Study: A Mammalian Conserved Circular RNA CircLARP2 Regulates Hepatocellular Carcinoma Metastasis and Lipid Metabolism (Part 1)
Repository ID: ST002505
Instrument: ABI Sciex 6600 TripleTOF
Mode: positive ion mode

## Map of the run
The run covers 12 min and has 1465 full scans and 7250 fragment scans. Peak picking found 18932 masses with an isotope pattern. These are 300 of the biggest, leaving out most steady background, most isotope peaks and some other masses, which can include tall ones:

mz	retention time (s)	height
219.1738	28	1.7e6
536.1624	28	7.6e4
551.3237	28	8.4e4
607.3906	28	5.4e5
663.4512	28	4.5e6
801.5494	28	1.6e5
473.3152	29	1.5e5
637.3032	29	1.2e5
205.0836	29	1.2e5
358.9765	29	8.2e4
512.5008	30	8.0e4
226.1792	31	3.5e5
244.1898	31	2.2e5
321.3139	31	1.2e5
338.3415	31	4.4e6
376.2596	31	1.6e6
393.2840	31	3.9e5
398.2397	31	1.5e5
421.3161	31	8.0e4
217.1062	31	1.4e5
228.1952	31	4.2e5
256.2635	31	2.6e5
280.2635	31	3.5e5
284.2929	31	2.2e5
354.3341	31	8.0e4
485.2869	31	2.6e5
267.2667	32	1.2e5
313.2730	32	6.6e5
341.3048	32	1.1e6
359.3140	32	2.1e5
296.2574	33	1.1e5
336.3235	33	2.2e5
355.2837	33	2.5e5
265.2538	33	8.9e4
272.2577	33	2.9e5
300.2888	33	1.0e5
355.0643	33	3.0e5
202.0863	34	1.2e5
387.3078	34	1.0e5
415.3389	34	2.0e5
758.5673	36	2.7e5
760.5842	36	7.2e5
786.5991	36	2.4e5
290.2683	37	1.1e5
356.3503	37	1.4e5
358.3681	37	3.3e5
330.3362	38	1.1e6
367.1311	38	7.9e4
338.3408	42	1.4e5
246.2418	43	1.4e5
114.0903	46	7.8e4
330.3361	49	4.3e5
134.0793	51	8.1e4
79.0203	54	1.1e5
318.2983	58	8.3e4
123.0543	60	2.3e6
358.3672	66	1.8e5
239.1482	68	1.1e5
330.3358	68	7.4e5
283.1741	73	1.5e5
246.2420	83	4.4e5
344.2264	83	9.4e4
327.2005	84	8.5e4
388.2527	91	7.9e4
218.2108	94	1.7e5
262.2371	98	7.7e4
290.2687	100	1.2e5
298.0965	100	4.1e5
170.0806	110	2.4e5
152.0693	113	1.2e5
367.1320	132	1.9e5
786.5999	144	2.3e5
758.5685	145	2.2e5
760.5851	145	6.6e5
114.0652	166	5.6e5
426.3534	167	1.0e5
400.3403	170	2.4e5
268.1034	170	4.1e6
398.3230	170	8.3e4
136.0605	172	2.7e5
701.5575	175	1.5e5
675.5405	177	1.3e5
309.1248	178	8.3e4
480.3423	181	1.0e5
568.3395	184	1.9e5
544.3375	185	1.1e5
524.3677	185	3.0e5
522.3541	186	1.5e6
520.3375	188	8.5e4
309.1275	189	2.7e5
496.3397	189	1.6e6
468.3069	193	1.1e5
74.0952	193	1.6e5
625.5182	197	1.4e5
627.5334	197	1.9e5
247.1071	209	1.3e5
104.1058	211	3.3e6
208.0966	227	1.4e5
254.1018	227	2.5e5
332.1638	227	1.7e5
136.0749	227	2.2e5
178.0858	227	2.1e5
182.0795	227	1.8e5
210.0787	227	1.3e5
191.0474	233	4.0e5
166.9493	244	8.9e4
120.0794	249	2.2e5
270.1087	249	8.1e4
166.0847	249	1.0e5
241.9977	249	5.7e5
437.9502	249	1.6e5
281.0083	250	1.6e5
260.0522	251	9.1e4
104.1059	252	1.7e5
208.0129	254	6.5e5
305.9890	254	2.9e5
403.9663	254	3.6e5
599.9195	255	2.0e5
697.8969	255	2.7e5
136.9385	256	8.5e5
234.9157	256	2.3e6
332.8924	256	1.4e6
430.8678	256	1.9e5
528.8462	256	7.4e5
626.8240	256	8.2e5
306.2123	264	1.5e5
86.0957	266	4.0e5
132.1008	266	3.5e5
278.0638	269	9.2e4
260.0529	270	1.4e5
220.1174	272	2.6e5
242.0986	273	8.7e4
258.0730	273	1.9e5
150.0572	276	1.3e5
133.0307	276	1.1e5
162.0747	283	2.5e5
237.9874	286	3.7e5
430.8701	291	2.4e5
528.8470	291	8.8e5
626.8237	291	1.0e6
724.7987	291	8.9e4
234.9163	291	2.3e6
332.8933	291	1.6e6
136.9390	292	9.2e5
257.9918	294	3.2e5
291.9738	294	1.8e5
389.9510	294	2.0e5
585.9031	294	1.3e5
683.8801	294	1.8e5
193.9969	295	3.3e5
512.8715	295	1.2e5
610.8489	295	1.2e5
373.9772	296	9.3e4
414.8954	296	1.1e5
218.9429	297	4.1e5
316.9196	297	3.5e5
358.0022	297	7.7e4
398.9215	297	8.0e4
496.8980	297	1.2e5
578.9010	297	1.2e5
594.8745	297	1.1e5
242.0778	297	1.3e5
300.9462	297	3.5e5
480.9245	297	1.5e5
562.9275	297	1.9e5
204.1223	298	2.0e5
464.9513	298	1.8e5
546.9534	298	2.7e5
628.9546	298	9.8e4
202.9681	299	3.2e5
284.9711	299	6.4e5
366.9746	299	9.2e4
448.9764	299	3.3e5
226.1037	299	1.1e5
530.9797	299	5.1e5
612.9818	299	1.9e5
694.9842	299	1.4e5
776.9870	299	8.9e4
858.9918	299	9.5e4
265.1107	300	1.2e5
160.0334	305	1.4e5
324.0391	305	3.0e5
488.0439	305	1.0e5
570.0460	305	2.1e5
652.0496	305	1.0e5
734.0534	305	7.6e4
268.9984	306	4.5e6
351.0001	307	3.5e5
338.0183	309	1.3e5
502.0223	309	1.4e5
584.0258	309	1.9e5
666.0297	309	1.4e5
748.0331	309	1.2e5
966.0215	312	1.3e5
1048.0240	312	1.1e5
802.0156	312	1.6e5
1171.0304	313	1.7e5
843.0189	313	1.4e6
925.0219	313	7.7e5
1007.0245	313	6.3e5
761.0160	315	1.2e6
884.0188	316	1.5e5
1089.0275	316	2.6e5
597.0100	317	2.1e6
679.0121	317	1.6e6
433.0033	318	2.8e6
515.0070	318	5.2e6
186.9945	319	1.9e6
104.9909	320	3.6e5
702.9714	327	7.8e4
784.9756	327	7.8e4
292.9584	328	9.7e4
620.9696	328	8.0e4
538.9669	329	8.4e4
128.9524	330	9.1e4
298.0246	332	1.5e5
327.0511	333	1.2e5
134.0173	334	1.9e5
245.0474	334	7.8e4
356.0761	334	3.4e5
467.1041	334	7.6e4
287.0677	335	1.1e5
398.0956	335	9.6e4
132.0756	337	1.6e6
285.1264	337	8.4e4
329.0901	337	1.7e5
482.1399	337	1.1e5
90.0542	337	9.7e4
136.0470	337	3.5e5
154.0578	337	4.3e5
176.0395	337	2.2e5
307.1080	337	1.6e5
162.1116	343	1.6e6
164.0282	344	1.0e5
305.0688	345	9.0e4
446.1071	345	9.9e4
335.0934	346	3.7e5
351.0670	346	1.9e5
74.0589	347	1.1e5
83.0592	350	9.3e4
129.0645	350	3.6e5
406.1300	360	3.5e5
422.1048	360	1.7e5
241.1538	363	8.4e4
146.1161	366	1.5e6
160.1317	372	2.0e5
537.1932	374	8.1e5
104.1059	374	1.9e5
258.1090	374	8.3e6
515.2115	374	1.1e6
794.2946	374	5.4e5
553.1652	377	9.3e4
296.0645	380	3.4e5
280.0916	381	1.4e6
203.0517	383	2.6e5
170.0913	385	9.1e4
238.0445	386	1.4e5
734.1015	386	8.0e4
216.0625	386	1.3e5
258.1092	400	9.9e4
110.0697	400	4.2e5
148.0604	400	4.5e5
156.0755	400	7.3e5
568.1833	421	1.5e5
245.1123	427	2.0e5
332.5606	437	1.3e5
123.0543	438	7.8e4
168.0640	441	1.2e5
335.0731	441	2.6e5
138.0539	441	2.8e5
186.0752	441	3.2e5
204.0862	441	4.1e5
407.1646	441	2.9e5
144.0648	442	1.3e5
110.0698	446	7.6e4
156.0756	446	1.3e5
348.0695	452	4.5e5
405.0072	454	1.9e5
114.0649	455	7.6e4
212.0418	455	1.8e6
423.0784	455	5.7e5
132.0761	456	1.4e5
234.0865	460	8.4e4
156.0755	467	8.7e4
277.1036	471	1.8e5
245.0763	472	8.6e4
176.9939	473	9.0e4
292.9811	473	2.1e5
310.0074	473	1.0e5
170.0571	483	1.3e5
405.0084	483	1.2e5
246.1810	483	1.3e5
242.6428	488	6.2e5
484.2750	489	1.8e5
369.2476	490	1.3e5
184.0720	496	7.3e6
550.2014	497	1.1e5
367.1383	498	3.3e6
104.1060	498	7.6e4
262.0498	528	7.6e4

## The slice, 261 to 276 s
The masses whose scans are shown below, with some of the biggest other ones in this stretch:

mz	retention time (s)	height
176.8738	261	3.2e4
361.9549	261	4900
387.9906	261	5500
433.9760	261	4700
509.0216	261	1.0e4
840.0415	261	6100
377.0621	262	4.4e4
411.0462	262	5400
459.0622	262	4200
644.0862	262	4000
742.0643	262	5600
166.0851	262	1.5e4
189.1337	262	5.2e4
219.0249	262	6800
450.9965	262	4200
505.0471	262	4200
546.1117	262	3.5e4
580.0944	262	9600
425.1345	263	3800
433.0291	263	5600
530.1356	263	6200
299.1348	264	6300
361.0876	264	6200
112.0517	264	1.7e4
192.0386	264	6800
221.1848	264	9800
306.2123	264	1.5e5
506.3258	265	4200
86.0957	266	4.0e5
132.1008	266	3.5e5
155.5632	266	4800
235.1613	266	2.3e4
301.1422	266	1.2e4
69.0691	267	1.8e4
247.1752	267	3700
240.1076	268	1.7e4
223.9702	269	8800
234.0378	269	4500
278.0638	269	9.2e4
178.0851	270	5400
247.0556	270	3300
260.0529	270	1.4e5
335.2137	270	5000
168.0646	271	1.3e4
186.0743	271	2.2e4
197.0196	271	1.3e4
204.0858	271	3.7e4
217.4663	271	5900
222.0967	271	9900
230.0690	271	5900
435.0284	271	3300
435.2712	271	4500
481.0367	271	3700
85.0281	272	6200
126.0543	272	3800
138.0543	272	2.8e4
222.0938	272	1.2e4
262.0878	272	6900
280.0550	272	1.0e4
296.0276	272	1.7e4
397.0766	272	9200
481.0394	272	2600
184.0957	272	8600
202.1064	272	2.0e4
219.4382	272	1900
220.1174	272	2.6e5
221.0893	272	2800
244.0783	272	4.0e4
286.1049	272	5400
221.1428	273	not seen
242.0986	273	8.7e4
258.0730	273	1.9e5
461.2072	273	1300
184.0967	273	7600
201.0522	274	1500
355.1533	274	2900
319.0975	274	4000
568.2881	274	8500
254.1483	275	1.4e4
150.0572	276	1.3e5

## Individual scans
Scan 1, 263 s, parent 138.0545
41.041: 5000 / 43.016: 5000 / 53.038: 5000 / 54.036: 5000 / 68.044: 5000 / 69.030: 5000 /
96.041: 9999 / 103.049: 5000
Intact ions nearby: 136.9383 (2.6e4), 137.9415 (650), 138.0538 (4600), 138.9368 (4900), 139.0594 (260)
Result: Tentative composition C7H8NO2+. Possibly formed in the source. Much of the strong signal is not assigned to this ion.

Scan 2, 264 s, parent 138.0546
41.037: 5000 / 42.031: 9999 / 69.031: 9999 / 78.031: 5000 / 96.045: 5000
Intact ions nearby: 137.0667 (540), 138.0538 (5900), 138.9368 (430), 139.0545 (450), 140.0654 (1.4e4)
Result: Tentative composition C7H8NO2+. Possibly formed in the source. Much of the strong signal is not assigned to this ion.

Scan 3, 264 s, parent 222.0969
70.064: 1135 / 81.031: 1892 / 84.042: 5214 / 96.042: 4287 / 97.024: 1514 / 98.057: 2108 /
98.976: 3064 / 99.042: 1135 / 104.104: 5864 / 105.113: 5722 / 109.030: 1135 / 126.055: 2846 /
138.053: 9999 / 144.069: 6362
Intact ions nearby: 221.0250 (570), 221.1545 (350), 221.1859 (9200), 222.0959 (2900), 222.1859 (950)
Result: [M+H]+ of C8H15NO6; a weak lead is N-acetylglucosamine, CC(=O)NC1C(O)OC(CO)C(O)C1O or something close to it. Much of the strong signal is not assigned to this ion.

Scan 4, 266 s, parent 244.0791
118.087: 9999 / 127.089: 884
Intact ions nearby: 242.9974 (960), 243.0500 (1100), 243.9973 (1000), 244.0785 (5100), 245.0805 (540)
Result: Appears at about the same time as scan 3, and the two masses fit one molecule, C8H15NO6, as [M+H]+ there and [M+Na]+ here. That would make the ion C8H15NNaO6+.

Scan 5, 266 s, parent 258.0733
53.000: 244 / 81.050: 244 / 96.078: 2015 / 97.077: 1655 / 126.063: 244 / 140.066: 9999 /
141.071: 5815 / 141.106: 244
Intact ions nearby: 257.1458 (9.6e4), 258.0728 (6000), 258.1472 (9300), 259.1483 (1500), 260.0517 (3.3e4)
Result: Ion formula C9H17KNO5+; adduct and structure open. Another ion of the same compound would help confirm this. Much of the strong signal is not assigned to this ion. The spectrum may be mixed.

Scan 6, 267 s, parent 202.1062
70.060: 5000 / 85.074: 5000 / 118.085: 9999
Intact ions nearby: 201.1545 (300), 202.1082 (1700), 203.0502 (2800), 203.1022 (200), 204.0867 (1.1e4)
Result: [M+H-H2O]+ of C9H17NO5; a weak lead is pantothenic acid, CC(C)(CO)C(O)C(=O)NCCC(=O)O or something close to it. Another ion of the same compound would help confirm this.

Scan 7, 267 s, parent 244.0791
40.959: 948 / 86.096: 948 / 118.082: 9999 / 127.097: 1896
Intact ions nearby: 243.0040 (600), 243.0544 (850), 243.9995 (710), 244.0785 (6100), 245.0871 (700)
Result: Appears at about the same time as scan 3, and the two masses fit one molecule, C8H15NO6, as [M+H]+ there and [M+Na]+ here. The ion is then C8H15NNaO6+.

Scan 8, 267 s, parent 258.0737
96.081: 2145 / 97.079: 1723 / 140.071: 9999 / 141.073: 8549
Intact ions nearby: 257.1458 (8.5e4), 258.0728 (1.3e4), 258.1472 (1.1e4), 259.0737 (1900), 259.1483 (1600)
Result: Likely pantothenic acid, CC(C)(CO)C(O)C(=O)NCCC(=O)O (C9H17NO5, [M+K]+). Another ion of the same compound would help confirm this.

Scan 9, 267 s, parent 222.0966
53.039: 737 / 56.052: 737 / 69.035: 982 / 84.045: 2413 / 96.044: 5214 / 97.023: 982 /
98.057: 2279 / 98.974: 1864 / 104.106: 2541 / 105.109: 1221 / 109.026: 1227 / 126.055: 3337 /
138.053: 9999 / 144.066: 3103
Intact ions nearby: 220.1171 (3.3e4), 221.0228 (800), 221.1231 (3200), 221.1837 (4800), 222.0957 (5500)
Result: C8H16NO6+; most likely C8H15NO6 as [M+H]+. No structure assigned.
Chance of each structure for C8H15NO6 [M+H]+: 36% N-acetylglucosamine, CC(=O)NC1C(O)OC(CO)C(O)C1O; 11% N-Acetyl-D-Mannosamine, CC(=O)NC(C=O)C(O)C(O)C(O)CO; 4% CC(=O)NC(C(=O)C(O)CO)C(O)CO; 49% none of these

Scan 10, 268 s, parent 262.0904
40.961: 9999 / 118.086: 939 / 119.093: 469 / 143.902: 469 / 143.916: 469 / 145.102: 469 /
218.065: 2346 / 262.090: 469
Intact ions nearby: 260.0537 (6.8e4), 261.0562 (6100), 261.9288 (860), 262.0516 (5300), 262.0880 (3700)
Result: Tentative composition C9H13N5NaO3+. Another ion of the same compound would help confirm this. Much of the strong signal is not assigned to this ion. The spectrum may be mixed.

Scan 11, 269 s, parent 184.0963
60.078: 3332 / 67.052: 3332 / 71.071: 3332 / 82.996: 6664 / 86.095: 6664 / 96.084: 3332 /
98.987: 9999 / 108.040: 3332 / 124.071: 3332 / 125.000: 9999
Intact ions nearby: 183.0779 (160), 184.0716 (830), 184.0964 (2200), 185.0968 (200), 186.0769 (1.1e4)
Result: Ion formula C9H14NO3+; adduct and structure open. Another ion of the same compound would help confirm this. Much of the strong signal is not assigned to this ion.

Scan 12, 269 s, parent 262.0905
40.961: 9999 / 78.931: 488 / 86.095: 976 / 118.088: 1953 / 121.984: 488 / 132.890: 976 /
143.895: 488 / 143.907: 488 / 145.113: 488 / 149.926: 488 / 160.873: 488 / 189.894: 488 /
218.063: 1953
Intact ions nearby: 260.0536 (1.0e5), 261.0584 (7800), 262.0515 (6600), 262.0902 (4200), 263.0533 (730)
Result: Tentative composition C9H13N5NaO3+. Another ion of the same compound would help confirm this. Much of the strong signal is not assigned to this ion. The spectrum may be mixed.

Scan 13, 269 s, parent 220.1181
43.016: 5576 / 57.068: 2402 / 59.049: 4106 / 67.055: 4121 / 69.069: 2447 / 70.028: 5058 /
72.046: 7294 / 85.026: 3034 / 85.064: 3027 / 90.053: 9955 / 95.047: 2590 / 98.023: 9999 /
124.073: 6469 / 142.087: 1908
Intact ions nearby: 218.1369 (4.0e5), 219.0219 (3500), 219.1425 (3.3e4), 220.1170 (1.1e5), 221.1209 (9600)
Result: Elutes with scan 8, and together they fit one molecule, C9H17NO5, as [M+K]+ there and [M+H]+ here. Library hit: pantothenic acid; C9H17NO5; [M+H]+; CC(C)(CO)C(O)C(=O)NCCC(=O)O.

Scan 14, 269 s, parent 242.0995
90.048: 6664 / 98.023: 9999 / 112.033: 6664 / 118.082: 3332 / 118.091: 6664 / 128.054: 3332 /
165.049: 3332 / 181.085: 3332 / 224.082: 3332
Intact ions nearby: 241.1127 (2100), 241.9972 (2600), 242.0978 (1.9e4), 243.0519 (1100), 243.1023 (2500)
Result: Comes out with scan 8, and the two masses fit one molecule, C9H17NO5, as [M+K]+ there and [M+Na]+ here. That would make the ion C9H17NNaO5+.

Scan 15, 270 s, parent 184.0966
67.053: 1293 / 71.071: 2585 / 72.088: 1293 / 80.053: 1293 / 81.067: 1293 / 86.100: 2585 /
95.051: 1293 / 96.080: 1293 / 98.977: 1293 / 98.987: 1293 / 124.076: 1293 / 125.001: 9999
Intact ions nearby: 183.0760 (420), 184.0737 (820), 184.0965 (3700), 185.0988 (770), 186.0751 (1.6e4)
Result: Ion formula C9H14NO3+; adduct and structure open. Another ion of the same compound would help confirm this. Much of the strong signal is not assigned to this ion.

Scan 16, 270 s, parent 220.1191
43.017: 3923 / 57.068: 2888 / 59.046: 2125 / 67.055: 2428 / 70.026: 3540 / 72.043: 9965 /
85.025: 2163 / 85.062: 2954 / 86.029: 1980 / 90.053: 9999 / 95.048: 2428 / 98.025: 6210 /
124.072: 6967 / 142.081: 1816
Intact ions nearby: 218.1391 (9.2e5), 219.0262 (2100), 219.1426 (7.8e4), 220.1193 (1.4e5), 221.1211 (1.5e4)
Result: Elutes with scan 8, and the two masses fit one molecule, C9H17NO5, as [M+K]+ there and [M+H]+ here. So this ion is probably C9H18NO5+.

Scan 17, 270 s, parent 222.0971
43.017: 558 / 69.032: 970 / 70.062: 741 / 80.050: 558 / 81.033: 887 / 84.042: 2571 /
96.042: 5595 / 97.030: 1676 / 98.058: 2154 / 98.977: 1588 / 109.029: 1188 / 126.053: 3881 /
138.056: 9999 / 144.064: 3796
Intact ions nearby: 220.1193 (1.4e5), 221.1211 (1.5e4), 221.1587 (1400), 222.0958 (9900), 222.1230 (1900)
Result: C8H16NO6+; most likely C8H15NO6 as [M+H]+. No structure assigned.
Chance of each structure for C8H15NO6 [M+H]+: 38% N-acetylglucosamine, CC(=O)NC1C(O)OC(CO)C(O)C1O; 11% N-Acetyl-D-Mannosamine, CC(=O)NC(C=O)C(O)C(O)C(O)CO; 4% CC(=O)NC(C(=O)C(O)CO)C(O)CO; 47% none of these

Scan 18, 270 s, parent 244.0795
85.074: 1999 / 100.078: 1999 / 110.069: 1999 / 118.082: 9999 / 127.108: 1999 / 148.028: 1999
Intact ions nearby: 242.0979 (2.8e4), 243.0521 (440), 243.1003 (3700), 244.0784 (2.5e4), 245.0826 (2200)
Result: Appears at about the same time as scan 3, and the two masses fit one molecule, C8H15NO6, as [M+H]+ there and [M+Na]+ here. So this ion is probably C8H15NNaO6+.

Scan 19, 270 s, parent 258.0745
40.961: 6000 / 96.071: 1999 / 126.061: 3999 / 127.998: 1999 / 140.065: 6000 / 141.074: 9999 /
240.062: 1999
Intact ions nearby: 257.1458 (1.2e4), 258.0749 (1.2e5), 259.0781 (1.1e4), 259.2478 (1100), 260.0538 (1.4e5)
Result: Tentative composition C9H17KNO5+. Another ion of the same compound would help confirm this. Much of the strong signal is not assigned to this ion.

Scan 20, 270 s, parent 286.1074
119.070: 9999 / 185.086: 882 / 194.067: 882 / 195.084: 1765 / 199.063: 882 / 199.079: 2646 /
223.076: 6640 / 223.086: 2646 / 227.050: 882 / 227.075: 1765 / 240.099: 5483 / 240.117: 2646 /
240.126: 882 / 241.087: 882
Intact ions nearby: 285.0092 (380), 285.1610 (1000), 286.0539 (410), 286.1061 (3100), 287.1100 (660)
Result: Tentative composition C16H16NO4+. This scan alone may not settle the call.

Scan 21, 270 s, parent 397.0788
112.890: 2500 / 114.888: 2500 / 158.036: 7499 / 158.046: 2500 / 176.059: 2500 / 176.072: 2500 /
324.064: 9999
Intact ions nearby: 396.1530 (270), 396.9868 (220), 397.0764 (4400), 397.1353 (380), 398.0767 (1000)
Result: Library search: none. Tentative formulas, best first: C21H14N2NaO5+, score 0.21.

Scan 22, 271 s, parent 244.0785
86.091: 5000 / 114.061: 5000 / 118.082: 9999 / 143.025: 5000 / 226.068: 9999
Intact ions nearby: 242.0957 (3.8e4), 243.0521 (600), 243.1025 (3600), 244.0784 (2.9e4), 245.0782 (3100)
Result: Comes out with scan 3, and the two masses fit one molecule, C8H15NO6, as [M+H]+ there and [M+Na]+ here. That would make the ion C8H15NNaO6+.

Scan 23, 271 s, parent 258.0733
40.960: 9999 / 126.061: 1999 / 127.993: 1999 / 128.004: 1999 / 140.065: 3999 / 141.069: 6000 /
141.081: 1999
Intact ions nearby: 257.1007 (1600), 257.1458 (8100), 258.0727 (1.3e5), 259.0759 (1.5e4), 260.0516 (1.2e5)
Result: Ion formula C9H17KNO5+; adduct and structure open. Another ion of the same compound would help confirm this. Much of the strong signal is not assigned to this ion.

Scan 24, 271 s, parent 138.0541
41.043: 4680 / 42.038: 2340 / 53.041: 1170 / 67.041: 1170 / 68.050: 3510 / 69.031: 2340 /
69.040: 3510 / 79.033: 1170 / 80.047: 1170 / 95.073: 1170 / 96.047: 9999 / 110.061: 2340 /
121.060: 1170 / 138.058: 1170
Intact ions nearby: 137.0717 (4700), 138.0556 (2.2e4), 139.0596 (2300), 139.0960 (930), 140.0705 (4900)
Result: Ion formula C7H8NO2+; adduct and structure open. Much of the strong signal is not assigned to this ion.

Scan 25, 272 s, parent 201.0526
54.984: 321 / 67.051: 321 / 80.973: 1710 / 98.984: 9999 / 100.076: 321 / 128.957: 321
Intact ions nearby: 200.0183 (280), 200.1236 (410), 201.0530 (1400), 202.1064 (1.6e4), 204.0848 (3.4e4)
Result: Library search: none. Tentative formulas, best first: C5H14O6P+, score 0.32.

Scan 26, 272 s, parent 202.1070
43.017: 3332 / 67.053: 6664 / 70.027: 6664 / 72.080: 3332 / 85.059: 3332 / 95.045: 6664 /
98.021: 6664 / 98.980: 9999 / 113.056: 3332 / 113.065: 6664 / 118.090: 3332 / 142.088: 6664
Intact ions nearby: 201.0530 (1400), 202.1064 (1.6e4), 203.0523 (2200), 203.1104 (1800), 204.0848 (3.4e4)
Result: Ion formula C9H16NO4+; adduct and structure open. This scan alone may not settle the call. Much of the strong signal is not assigned to this ion.

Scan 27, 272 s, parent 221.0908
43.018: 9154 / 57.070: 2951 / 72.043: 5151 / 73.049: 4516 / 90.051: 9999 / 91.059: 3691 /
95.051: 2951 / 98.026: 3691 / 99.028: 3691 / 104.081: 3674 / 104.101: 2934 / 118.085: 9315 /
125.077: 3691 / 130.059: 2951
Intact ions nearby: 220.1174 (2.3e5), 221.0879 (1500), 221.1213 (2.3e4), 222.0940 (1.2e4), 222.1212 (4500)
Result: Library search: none. Formula: undetermined. Small ions: 104.081 C3H10N3O+, 57.070 C4H9+, 43.018 C2H3O+. The spectrum may be mixed.

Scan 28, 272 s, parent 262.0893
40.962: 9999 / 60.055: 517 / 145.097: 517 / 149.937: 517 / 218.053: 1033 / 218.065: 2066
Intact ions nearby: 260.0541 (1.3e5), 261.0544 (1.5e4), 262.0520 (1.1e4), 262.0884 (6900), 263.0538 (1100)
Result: Tentative composition C9H13N5NaO3+. Another ion of the same compound would help confirm this. Much of the strong signal is not assigned to this ion. The spectrum may be mixed.

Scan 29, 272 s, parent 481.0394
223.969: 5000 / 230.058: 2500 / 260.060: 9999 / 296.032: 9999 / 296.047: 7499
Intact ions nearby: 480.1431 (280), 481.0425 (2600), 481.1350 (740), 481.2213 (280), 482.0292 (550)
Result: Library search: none. Tentative formulas, best first: C15H19N2O12P2+, score 0.08.

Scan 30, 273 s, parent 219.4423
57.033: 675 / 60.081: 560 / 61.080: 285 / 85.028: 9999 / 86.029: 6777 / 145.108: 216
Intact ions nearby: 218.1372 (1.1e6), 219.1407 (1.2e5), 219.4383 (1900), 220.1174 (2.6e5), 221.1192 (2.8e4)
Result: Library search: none. Formula: undetermined.

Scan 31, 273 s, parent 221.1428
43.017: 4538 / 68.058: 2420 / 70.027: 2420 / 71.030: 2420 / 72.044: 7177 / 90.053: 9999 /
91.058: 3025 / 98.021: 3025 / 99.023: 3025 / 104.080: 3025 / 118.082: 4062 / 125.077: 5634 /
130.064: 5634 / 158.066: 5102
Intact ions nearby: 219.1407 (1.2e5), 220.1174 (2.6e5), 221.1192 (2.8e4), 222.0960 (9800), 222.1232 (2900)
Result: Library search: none. Formula: undetermined. Small ions: 72.044 C3H6NO+.

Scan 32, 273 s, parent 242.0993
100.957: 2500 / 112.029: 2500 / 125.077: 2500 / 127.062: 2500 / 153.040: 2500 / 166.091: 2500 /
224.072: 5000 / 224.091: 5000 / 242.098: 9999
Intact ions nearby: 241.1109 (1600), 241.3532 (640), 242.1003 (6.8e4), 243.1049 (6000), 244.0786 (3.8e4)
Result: Appears at about the same time as scan 8, and together they fit one molecule, C9H17NO5, as [M+K]+ there and [M+Na]+ here. So this ion is probably C9H17NNaO5+.

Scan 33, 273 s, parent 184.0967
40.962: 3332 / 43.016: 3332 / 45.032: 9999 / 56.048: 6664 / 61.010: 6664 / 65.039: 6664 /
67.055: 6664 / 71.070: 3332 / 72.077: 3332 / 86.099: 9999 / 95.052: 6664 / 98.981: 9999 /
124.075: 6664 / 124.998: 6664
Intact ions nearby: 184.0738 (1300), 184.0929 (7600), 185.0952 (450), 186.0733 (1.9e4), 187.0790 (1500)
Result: Tentative composition C9H14NO3+. Another ion of the same compound would help confirm this. Much of the strong signal is not assigned to this ion.

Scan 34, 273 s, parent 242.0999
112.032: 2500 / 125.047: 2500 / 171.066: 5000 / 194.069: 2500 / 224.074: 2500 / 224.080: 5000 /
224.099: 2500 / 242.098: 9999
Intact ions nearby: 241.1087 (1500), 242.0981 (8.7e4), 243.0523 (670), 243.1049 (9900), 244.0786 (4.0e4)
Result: Comes out with scan 8, and the two masses fit one molecule, C9H17NO5, as [M+K]+ there and [M+Na]+ here. Tentatively pantothenic acid, CC(C)(CO)C(O)C(=O)NCCC(=O)O (C9H17NO5, [M+Na]+).

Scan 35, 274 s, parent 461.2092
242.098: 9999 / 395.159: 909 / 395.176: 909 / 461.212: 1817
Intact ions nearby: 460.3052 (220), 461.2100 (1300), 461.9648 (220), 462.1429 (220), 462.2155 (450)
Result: Comes out with scan 8, and the two masses fit one molecule, C9H17NO5, as [M+K]+ there and [2M+Na]+ here. Tentatively pantothenic acid, CC(C)(CO)C(O)C(=O)NCCC(=O)O (C9H17NO5, [2M+Na]+). Another ion of the same compound would help confirm this.

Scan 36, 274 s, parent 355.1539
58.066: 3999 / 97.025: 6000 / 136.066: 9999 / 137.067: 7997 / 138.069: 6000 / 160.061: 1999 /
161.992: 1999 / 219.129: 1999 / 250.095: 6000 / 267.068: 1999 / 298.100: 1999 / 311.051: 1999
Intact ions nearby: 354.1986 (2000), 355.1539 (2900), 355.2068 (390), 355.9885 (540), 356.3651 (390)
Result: Ion formula C14H23N6O3S+; adduct and structure open.

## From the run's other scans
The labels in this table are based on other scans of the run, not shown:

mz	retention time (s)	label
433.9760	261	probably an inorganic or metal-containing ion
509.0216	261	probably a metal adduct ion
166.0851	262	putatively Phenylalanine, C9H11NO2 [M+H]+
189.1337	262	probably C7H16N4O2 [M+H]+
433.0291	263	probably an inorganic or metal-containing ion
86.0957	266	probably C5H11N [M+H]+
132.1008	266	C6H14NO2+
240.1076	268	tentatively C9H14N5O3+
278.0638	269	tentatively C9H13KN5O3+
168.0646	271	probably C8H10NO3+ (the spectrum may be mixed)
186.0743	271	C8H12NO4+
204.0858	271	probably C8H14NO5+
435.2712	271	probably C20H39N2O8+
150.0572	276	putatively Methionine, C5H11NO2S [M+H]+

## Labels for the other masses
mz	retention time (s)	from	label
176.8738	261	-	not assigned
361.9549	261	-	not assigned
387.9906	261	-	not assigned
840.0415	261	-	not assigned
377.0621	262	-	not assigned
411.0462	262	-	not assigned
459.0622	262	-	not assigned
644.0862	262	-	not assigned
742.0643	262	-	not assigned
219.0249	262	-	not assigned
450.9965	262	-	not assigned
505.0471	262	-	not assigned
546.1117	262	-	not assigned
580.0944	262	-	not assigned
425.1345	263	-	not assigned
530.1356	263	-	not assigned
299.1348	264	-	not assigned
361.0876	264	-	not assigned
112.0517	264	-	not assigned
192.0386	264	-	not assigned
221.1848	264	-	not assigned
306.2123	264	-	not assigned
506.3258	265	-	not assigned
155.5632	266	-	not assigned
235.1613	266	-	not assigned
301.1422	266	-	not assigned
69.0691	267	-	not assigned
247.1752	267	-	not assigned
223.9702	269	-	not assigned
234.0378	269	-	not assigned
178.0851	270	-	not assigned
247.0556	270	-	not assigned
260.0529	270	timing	probably [M+K]+ of the molecule that gives 222.0967 (tentatively N-acetylglucosamine or an isomer)
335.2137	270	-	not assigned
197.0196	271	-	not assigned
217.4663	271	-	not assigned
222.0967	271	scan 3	tentatively N-acetylglucosamine or an isomer, C8H15NO6 [M+H]+ (the spectrum may be mixed)
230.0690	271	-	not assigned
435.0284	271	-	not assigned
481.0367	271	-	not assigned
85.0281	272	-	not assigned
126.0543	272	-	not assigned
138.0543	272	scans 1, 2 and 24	tentatively C7H8NO2+ (the spectrum may be mixed)
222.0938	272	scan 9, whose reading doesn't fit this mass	not assigned
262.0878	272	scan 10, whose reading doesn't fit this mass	not assigned
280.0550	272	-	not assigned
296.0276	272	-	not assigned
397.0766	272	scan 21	not assigned
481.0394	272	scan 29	not assigned
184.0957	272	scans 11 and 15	probably C9H14NO3+ (the spectrum may be mixed)
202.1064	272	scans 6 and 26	tentatively pantothenic acid or an isomer, C9H17NO5 [M+H-H2O]+
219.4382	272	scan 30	not assigned
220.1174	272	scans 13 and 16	putatively pantothenic acid, C9H17NO5 [M+H]+
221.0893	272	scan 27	not assigned
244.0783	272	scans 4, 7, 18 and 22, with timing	probably [M+Na]+ of the molecule that gives 222.0967 (tentatively N-acetylglucosamine or an isomer)
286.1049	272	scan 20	tentatively C16H16NO4+
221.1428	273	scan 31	not assigned
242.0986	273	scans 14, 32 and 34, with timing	probably [M+Na]+ of the molecule that gives 220.1174 (putatively pantothenic acid)
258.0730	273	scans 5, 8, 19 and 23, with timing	probably [M+K]+ of the molecule that gives 220.1174 (putatively pantothenic acid)
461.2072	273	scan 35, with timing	probably [2M+Na]+ of the molecule that gives 220.1174 (putatively pantothenic acid)
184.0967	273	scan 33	tentatively C9H14NO3+ (the spectrum may be mixed)
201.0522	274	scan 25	not assigned
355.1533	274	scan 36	C14H23N6O3S+
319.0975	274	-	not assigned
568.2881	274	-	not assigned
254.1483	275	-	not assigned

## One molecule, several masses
- At 271 s, 3 masses probably come from one molecule, tentatively N-acetylglucosamine or an isomer (C8H15NO6): 222.0967 [M+H]+, 244.0783 [M+Na]+ and 260.0529 [M+K]+.
- At 272 s, 4 masses probably come from one molecule, putatively pantothenic acid (C9H17NO5): 220.1174 [M+H]+, 242.0986 [M+Na]+, 258.0730 [M+K]+ and 461.2072 [2M+Na]+.